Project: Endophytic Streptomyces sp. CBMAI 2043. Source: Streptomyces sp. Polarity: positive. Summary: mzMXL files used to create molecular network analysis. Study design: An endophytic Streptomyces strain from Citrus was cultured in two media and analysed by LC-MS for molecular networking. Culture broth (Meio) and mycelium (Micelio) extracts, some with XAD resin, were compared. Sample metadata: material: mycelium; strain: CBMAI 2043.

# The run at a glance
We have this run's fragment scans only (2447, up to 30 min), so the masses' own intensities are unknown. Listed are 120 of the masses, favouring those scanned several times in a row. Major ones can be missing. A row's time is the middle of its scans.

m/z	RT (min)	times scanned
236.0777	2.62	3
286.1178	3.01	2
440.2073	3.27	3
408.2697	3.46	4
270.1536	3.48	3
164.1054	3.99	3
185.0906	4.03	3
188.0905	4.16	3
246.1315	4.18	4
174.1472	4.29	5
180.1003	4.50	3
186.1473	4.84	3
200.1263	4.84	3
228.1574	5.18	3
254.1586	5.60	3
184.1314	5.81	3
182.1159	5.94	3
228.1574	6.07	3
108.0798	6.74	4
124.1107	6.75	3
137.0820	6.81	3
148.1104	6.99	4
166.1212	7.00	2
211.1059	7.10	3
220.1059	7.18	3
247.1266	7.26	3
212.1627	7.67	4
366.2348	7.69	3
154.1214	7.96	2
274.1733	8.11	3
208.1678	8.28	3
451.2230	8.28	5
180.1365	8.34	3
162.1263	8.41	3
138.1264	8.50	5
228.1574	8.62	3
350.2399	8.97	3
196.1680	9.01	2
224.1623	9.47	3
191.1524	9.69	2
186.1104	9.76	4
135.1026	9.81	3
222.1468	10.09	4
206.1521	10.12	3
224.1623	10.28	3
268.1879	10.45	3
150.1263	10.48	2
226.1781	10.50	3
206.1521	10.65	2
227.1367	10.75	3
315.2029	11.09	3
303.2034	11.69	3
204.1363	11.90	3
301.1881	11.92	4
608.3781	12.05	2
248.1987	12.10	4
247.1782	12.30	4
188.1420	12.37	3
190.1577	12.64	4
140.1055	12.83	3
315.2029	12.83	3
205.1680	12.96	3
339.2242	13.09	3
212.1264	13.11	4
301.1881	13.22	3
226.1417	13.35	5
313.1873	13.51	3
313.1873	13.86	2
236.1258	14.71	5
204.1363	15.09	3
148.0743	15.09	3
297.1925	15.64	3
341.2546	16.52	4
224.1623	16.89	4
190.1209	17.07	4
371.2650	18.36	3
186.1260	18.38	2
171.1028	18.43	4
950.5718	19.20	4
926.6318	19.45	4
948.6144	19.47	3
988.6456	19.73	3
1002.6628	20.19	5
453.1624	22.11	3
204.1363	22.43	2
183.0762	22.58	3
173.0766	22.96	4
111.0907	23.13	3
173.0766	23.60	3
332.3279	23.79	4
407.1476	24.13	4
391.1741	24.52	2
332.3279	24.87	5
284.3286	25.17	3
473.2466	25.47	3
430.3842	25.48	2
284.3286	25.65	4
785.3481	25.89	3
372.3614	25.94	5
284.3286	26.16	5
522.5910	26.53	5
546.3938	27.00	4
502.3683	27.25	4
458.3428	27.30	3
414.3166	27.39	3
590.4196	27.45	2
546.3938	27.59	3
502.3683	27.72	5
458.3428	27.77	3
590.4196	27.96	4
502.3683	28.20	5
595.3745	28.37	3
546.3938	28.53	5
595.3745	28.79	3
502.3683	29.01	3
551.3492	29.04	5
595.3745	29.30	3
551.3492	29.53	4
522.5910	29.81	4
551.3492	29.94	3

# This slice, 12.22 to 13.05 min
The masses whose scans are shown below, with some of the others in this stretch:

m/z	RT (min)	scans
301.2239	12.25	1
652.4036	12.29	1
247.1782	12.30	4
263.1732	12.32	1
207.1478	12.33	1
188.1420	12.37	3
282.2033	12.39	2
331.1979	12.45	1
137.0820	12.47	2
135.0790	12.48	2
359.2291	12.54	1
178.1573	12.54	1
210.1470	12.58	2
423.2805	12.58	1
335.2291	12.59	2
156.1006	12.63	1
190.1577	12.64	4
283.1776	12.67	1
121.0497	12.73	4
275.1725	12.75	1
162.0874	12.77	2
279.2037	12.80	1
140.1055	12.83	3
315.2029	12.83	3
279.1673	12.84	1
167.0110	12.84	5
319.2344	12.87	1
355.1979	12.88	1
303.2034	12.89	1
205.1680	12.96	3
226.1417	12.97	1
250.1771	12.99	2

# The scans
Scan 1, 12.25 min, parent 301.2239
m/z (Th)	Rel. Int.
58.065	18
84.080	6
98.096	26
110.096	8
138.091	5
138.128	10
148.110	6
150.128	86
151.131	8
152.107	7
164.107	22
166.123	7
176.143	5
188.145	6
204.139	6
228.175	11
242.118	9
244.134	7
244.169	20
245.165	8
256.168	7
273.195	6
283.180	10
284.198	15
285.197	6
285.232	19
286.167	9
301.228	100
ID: C19H29N2O+ fits the precursor's mass; [M+H]+ of C19H28N2O. Structure not assigned.
Annotated peaks: 58.065 C3H8N+; 84.080 C5H10N+; 98.096 C6H12N+; 110.096 C7H12N+; 138.091 C8H12NO+; 138.128 C9H16N+; 150.128 C10H16N+; 152.107 C9H14NO+; 164.107 C10H14NO+; 166.123 C10H16NO+; 176.143 C12H18N+; 204.139 C13H18NO+ (loss of C6H11N); 228.175 C16H22N+ (loss of C3H7NO); 244.169 C16H22NO+ (loss of C3H7N); 245.165 C15H21N2O+ (loss of C4H8); 273.195 C17H25N2O+ (loss of C2H4); 285.197 C18H25N2O+ (loss of CH4); 301.228 C19H29N2O+ (precursor)

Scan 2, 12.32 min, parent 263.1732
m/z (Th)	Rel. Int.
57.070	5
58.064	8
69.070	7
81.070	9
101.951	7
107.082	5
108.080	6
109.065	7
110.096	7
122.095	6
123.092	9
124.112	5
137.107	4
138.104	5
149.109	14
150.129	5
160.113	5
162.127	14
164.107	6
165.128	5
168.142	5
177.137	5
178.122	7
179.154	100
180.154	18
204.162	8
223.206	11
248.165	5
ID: Best ion formula, uncertain: C15H23N2O2+.
Ranked candidates for C15H22N2O2 [M+H]+: 0.11 12alpha-Hydroxysophocarpine, O=C1C=CC(O)C2C3CCCN4CCCC(CN12)C34; 0.06 O=C1C(O)=CCC2C3CCCN4CCCC(CN12)C34; 0.83 something else
Annotated peaks: 57.070 C4H9+; 58.064 C3H8N+; 69.070 C5H9+; 81.070 C6H9+; 107.082 C3H11N2O2+; 108.080 C7H10N+; 109.065 C7H9O+; 110.096 C7H12N+; 123.092 C7H11N2+; 124.112 C8H14N+; 137.107 C8H13N2+; 162.127 C11H16N+; 164.107 C10H14NO+ (loss of C5H9NO); 165.128 C11H17O+ (loss of C4H6N2O); 178.122 C11H16NO+ (loss of C4H7NO); 179.154 C11H19N2+ (loss of C4H4O2)

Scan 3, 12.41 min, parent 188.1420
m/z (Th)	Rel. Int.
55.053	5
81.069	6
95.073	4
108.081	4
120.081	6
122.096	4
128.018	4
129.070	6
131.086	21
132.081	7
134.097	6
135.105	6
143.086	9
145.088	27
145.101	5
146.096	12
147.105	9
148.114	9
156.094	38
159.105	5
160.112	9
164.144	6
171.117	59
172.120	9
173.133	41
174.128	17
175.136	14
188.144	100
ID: Best ion formula, uncertain: C13H18N+.
Annotated peaks: 55.053 C4H7+; 81.069 C6H9+; 108.081 C7H10N+ (loss of C6H8); 120.081 C8H10N+ (loss of C5H8); 122.096 C8H12N+ (loss of C5H6); 129.070 C10H9+ (loss of C3H9N); 131.086 C10H11+ (loss of C3H7N); 132.081 C9H10N+ (loss of C4H8); 134.097 C9H12N+ (loss of C4H6); 135.105 C9H13N+•; 143.086 C11H11+ (loss of C2H7N); 145.088 C10H11N+•; 145.101 C11H13+ (loss of C2H5N); 146.096 C10H12N+ (loss of C3H6); 147.105 C10H13N+•; 156.094 C12H12+•; 160.112 C11H14N+ (loss of C2H4); 171.117 C13H15+ (loss of NH3); 174.128 C12H16N+ (loss of CH2); 175.136 C12H17N+•; 188.144 C13H18N+ (precursor)

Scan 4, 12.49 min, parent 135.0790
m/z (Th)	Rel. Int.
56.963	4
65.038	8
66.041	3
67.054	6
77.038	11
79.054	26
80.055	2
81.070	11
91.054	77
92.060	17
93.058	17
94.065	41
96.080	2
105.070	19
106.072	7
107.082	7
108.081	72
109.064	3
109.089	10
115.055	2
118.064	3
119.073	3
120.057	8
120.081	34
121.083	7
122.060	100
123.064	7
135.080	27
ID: Neutral losses: CH2O to 105.070. Small ions: 105.070 C8H9+, 94.065 C6H8N+, 91.054 C7H7+, 81.070 C6H9+, 79.054 C6H7+, 77.038 C6H5+, 67.054 C5H7+, 65.038 C5H5+. Often a marker: 91.054 (benzyl or tropylium); isomers are possible. No formula scored well. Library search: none.

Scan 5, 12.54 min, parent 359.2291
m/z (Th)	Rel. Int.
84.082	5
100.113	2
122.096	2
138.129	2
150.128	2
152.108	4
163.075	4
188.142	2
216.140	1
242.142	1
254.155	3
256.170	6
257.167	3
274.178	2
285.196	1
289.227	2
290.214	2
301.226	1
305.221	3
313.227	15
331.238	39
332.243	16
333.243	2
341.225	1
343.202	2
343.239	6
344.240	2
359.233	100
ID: Neutral losses: CO to 331.238, CH2O2 to 313.227. Small ions: 150.128 C10H16N+. No formula scored well. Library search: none.

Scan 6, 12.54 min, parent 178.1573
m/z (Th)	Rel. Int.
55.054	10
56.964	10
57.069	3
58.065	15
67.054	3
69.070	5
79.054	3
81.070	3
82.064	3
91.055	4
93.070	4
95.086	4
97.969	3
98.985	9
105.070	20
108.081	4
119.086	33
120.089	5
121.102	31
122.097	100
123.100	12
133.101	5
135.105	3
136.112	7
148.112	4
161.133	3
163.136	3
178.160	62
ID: Likely formula C12H19N ([M+H]+, ion C12H20N+).
Annotated peaks: 55.054 C4H7+; 58.065 C3H8N+; 69.070 C5H9+; 93.070 C7H9+ (loss of C5H11N); 105.070 C8H9+ (loss of C4H11N); 108.081 C7H10N+ (loss of C5H10); 119.086 C9H11+ (loss of C3H9N); 121.102 C9H13+ (loss of C3H7N); 122.097 C8H12N+ (loss of C4H8); 133.101 C10H13+ (loss of C2H7N); 136.112 C9H14N+ (loss of C3H6); 148.112 C10H14N+ (loss of C2H6); 178.160 C12H20N+ (precursor)

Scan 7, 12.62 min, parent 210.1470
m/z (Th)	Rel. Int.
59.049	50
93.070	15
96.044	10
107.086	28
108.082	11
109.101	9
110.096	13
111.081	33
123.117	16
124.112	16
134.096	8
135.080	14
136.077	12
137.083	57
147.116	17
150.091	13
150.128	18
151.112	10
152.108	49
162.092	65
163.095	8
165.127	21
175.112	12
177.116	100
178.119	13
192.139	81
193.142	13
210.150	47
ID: Likely formula C12H19NO2 ([M+H]+, ion C12H20NO2+).
Annotated peaks: 59.049 C3H7O+; 93.070 C7H9+; 96.044 C5H6NO+; 107.086 C8H11+; 109.101 C8H13+; 110.096 C7H12N+; 111.081 C7H11O+ (loss of C5H9NO); 123.117 C9H15+ (loss of C3H5NO2); 124.112 C8H14N+ (loss of C4H6O2); 134.096 C9H12N+ (loss of C3H8O2); 135.080 C9H11O+ (loss of C3H9NO); 137.083 C8H11NO+•; 147.116 C11H15+ (loss of CH5NO2); 150.091 C9H12NO+ (loss of C3H8O); 150.128 C10H16N+ (loss of C2H4O2); 151.112 C10H15O+ (loss of C2H5NO); 152.108 C9H14NO+ (loss of C3H6O); 162.092 C10H12NO+; 165.127 C11H17O+ (loss of CH3NO); 175.112 C12H15O+ (loss of H2O + NH3); 177.116 C11H15NO+•; 192.139 C12H18NO+ (loss of H2O); 210.150 C12H20NO2+ (precursor)

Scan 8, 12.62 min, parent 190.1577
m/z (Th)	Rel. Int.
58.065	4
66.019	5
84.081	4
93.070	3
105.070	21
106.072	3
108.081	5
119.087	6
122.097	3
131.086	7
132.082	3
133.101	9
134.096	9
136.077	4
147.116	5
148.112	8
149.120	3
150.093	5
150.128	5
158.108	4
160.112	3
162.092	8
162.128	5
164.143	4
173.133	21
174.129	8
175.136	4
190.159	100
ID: Best ion formula, uncertain: C13H20N+.
Annotated peaks: 58.065 C3H8N+; 84.081 C5H10N+; 93.070 C7H9+ (loss of C6H11N); 105.070 C8H9+ (loss of C5H11N); 108.081 C7H10N+ (loss of C6H10); 122.097 C8H12N+ (loss of C5H8); 131.086 C10H11+ (loss of C3H9N); 133.101 C10H13+ (loss of C3H7N); 134.096 C9H12N+ (loss of C4H8); 147.116 C11H15+ (loss of C2H5N); 148.112 C10H14N+ (loss of C3H6); 149.120 C10H15N+•; 150.128 C10H16N+ (loss of C3H4); 158.108 C12H14+•; 160.112 C11H14N+ (loss of C2H6); 162.128 C11H16N+ (loss of C2H4); 164.143 C11H18N+ (loss of C2H2); 173.133 C13H17+ (loss of NH3); 174.129 C12H16N+ (loss of CH4); 190.159 C13H20N+ (precursor)

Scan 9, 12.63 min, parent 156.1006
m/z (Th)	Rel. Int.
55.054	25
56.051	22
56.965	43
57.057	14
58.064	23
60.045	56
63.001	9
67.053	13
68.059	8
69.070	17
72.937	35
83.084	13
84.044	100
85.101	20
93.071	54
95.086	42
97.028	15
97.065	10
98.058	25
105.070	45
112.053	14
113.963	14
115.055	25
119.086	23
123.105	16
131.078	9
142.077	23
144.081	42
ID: Ion formula C8H14NO2+; adduct and structure open.
Ranked candidates for C8H13NO2 [M+H]+: 0.13 Bemegride, CCC1(C)CC(=O)NC(=O)C1; 0.06 5-(hydroxymethyl)-3-prop-2-enylpyrrolidin-2-one, C=CCC1CC(CO)NC1=O; 0.81 something else
Annotated peaks: 55.054 C4H7+; 58.064 C3H8N+ (loss of C5H6O2); 60.045 C2H6NO+ (loss of C6H8O); 67.053 C5H7+ (loss of C3H7NO2); 69.070 C5H9+ (loss of C3H5NO2); 84.044 C4H6NO+ (loss of C4H8O); 85.101 C6H13+ (loss of C2HNO2); 93.071 C7H9+ (loss of CH5NO2); 95.086 C7H11+ (loss of CH3NO2); 97.028 C5H5O2+ (loss of C3H9N); 97.065 C6H9O+ (loss of C2H5NO)

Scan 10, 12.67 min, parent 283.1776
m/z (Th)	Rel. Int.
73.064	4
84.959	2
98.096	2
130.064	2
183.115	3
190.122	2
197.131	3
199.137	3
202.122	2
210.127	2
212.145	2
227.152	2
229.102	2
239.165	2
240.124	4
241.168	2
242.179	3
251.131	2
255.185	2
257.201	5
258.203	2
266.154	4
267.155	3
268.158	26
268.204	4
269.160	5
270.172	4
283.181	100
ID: Best ion formula, uncertain: C18H23N2O+.
Annotated peaks: 73.064 C4H9O+; 98.096 C6H12N+; 190.122 C12H16NO+ (loss of C6H7N); 202.122 C13H16NO+ (loss of C5H7N); 210.127 C15H16N+ (loss of C3H7NO); 242.179 C16H22N2+•; 255.185 C17H23N2+ (loss of CO); 266.154 C18H20NO+ (loss of NH3); 268.158 C17H20N2O+•; 270.172 C17H22N2O+•; 283.181 C18H23N2O+ (precursor)

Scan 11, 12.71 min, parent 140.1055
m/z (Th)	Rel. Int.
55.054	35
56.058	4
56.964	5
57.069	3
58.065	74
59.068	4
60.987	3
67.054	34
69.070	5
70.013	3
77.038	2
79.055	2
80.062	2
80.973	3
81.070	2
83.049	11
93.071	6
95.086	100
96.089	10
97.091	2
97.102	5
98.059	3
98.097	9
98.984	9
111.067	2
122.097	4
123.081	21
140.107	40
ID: Ion formula C8H14NO+; adduct and structure open.
Annotated peaks: 55.054 C4H7+ (loss of C4H7NO); 58.065 C3H8N+ (loss of C5H6O); 67.054 C5H7+ (loss of C3H7NO); 69.070 C5H9+ (loss of C3H5NO); 83.049 C5H7O+ (loss of C3H7N); 93.071 C7H9+ (loss of CH5NO); 95.086 C7H11+ (loss of CH3NO); 97.102 C7H13+ (loss of HNCO); 98.097 C6H12N+ (loss of C2H2O); 122.097 C8H12N+ (loss of H2O); 123.081 C8H11O+ (loss of NH3); 140.107 C8H14NO+ (precursor)

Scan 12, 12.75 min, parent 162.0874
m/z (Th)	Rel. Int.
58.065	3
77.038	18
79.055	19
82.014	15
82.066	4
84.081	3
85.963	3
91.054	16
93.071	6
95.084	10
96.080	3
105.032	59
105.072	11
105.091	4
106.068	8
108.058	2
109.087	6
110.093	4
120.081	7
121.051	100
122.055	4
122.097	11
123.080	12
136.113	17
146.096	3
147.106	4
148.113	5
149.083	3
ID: Ion formula C8H13NNaO+; adduct and structure open. This ion alone may not settle the call.

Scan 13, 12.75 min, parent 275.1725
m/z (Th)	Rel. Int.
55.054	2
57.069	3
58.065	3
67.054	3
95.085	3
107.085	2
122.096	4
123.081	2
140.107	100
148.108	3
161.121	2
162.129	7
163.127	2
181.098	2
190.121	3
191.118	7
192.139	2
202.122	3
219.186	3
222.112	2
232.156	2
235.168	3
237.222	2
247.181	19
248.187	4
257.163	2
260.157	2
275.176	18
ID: Likely formula C16H22N2O2 ([M+H]+, ion C16H23N2O2+).
Annotated peaks: 140.107 C8H14NO+; 162.129 C11H16N+; 191.118 C11H15N2O+ (loss of C5H8O); 247.181 C15H23N2O+ (loss of CO); 275.176 C16H23N2O2+ (precursor)

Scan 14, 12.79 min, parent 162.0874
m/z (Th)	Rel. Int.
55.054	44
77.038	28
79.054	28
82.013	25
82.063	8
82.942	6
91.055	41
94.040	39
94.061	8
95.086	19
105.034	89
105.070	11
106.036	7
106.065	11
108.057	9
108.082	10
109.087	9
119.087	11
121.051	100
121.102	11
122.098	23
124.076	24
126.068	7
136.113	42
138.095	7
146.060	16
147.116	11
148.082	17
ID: Ion formula C8H13NNaO+; adduct and structure open. This ion alone may not settle the call.

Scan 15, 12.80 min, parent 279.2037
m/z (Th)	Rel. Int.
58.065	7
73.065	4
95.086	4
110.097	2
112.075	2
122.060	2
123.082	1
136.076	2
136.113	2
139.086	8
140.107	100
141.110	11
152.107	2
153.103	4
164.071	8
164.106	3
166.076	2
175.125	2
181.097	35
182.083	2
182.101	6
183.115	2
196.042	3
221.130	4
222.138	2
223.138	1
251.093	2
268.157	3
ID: Best ion formula, uncertain: C16H27N2O2+.
Annotated peaks: 58.065 C3H8N+; 73.065 C4H9O+; 139.086 C7H11N2O+; 140.107 C8H14NO+; 164.071 C9H10NO2+; 181.097 C9H13N2O2+ (loss of C7H14); 221.130 C12H17N2O2+ (loss of C4H10)

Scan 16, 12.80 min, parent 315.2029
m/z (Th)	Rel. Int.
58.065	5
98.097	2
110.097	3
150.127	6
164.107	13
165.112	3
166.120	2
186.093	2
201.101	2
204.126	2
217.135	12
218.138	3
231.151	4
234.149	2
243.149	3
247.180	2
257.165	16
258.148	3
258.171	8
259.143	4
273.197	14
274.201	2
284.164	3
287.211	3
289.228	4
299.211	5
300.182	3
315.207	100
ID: Neutral losses: CO to 287.211, CH5N to 284.164, C4H8 to 259.143. Formula candidates: C19H27N2O2+ 0.50. If right, neutral C19H26N2O2, [M+H]+. If C19H27N2O2+: fragments: 287.211 C18H27N2O+, 284.164 C18H22NO2+, 273.197 C17H25N2O+, 259.143 C15H19N2O2+, 258.148 C16H20NO2+, 257.165 C16H21N2O+, 247.180 C15H23N2O+, 243.149 C15H19N2O+, 234.149 C14H20NO2+, 217.135 C13H17N2O+, 201.101 C12H13N2O+, 164.107 C10H14NO+, 150.127 C10H16N+, 110.097 C7H12N+, 98.097 C6H12N+, 58.065 C3H8N+. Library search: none.

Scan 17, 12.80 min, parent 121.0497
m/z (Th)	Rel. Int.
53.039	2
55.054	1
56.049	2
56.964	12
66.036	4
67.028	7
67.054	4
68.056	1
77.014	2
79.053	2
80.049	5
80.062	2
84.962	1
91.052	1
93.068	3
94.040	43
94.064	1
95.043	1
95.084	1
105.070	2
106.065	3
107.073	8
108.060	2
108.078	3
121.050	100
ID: [M+H]+ of C5H4N4; best candidate, uncertain: Purine, c1ncc2nc[nH]c2n1. A better scan would help confirm this.
Ranked candidates for C5H4N4 [M+H]+: 0.67 Purine, c1ncc2nc[nH]c2n1; 0.05 2-(1H-azirin-2-yl)-1,3,5-triazine, C1=C(c2ncncn2)N1; 0.05 1H-pyrrolo[2,3-d]imidazol-5-imine, N=C1C=c2[nH]cnc2=N1; 0.03 2,4,7,8-tetrazabicyclo[4.2.1]nona-1(8),2,4,6(9)-tetraene, C1=NC=Nc2cc1[nH]n2; 0.20 something else
Annotated peaks: 67.028 C3H3N2+ (loss of C2H2N2); 77.014 C4HN2+ (loss of CH4N2); 94.040 C4H4N3+ (loss of HCN); 121.050 C5H5N4+ (precursor)

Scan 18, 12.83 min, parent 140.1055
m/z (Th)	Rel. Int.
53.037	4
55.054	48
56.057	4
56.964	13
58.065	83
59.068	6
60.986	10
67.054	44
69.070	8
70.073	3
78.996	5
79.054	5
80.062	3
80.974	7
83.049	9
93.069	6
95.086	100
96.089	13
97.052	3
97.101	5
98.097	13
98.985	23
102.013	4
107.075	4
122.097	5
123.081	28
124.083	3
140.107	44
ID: Ion formula C8H14NO+; adduct and structure open.
Annotated peaks: 55.054 C4H7+ (loss of C4H7NO); 58.065 C3H8N+ (loss of C5H6O); 67.054 C5H7+ (loss of C3H7NO); 69.070 C5H9+ (loss of C3H5NO); 79.054 C6H7+ (loss of C2H7NO); 83.049 C5H7O+ (loss of C3H7N); 93.069 C7H9+ (loss of CH5NO); 95.086 C7H11+ (loss of CH3NO); 97.101 C7H13+ (loss of HNCO); 98.097 C6H12N+ (loss of C2H2O); 122.097 C8H12N+ (loss of H2O); 123.081 C8H11O+ (loss of NH3); 140.107 C8H14NO+ (precursor)

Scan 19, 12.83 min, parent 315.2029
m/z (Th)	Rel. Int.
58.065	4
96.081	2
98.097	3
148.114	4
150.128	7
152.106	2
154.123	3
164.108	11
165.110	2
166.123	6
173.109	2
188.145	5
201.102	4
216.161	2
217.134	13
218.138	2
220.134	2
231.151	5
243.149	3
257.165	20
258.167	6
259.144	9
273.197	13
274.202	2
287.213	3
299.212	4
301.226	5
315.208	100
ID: Neutral losses: C4H8 to 259.144. Small ions: 166.123 C10H16NO+, 164.108 C10H14NO+, 154.123 C9H16NO+, 150.128 C10H16N+, 98.097 C6H12N+, 96.081 C6H10N+, 58.065 C3H8N+. No formula scored well. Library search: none.

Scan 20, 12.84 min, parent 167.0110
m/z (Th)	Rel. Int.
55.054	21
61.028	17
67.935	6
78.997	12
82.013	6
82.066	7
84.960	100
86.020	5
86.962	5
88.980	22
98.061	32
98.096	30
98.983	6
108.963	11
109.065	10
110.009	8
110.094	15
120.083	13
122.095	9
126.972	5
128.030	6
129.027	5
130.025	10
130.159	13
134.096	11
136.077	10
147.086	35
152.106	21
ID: Small ions: 61.028 C2H5O2+, 55.054 C4H7+. No formula scored well. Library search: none.

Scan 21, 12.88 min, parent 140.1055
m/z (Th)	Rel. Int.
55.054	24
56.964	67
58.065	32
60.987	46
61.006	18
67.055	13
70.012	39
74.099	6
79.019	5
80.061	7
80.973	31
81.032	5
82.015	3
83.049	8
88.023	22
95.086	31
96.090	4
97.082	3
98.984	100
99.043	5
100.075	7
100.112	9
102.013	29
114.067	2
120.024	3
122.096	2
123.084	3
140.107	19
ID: Ion formula C8H14NO+; adduct and structure open. Some main peaks are unassigned, so the spectrum may be mixed.

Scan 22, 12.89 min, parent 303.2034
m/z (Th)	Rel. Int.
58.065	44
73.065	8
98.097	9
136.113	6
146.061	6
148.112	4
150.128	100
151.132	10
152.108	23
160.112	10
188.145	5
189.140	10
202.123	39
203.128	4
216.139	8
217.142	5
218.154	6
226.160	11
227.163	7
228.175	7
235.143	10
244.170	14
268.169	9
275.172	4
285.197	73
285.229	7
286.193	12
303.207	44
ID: Best ion formula, uncertain: C18H27N2O2+.
Annotated peaks: 58.065 C3H8N+; 73.065 C4H9O+; 98.097 C6H12N+; 136.113 C9H14N+; 148.112 C10H14N+; 150.128 C10H16N+; 152.108 C9H14NO+; 160.112 C11H14N+; 189.140 C12H17N2+; 202.123 C13H16NO+; 216.139 C14H18NO+ (loss of C4H9NO); 218.154 C14H20NO+ (loss of C4H7NO); 226.160 C16H20N+ (loss of C2H7NO2); 228.175 C16H22N+ (loss of C2H5NO2); 235.143 C13H19N2O2+ (loss of C5H8); 244.170 C16H22NO+ (loss of C2H5NO); 268.169 C18H22NO+ (loss of H2O + NH3); 285.197 C18H25N2O+ (loss of H2O); 303.207 C18H27N2O2+ (precursor)

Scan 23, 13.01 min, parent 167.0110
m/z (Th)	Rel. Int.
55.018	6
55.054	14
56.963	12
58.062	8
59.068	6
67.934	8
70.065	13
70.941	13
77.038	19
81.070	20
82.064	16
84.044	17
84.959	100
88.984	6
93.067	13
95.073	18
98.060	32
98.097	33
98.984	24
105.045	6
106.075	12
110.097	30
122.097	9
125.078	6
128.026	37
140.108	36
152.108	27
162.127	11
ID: Small ions: 55.054 C4H7+, 55.018 C3H3O+. No formula scored well. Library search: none.

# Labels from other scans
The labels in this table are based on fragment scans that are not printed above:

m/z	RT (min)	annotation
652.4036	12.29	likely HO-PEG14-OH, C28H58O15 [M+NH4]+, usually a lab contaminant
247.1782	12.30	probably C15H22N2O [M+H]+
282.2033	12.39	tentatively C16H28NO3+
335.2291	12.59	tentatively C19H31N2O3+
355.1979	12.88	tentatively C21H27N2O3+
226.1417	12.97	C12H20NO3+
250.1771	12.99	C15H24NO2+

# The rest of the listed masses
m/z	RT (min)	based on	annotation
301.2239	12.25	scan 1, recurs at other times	probably C19H28N2O [M+H]+ (perhaps background, or a peak's tail)
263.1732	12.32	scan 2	tentatively C15H23N2O2+
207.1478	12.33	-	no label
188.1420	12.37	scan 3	tentatively C13H18N+
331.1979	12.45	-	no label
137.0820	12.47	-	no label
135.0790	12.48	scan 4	no label
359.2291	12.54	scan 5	no label
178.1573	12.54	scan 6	probably C12H19N [M+H]+
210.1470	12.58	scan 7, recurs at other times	probably C12H19NO2 [M+H]+ (perhaps background, or a peak's tail)
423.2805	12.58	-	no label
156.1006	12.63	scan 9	C8H14NO2+
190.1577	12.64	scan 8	tentatively C13H20N+
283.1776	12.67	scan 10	tentatively C18H23N2O+
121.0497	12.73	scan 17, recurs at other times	tentatively Purine, C5H4N4 [M+H]+ (perhaps background, or a peak's tail)
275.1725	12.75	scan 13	probably C16H22N2O2 [M+H]+
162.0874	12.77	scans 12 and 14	probably C8H13NNaO+
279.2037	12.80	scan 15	tentatively C16H27N2O2+
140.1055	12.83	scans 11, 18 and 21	C8H14NO+
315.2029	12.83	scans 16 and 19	no label
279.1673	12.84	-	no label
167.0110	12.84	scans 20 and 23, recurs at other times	no label (perhaps background, or a peak's tail)
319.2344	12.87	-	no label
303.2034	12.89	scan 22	tentatively C18H27N2O2+
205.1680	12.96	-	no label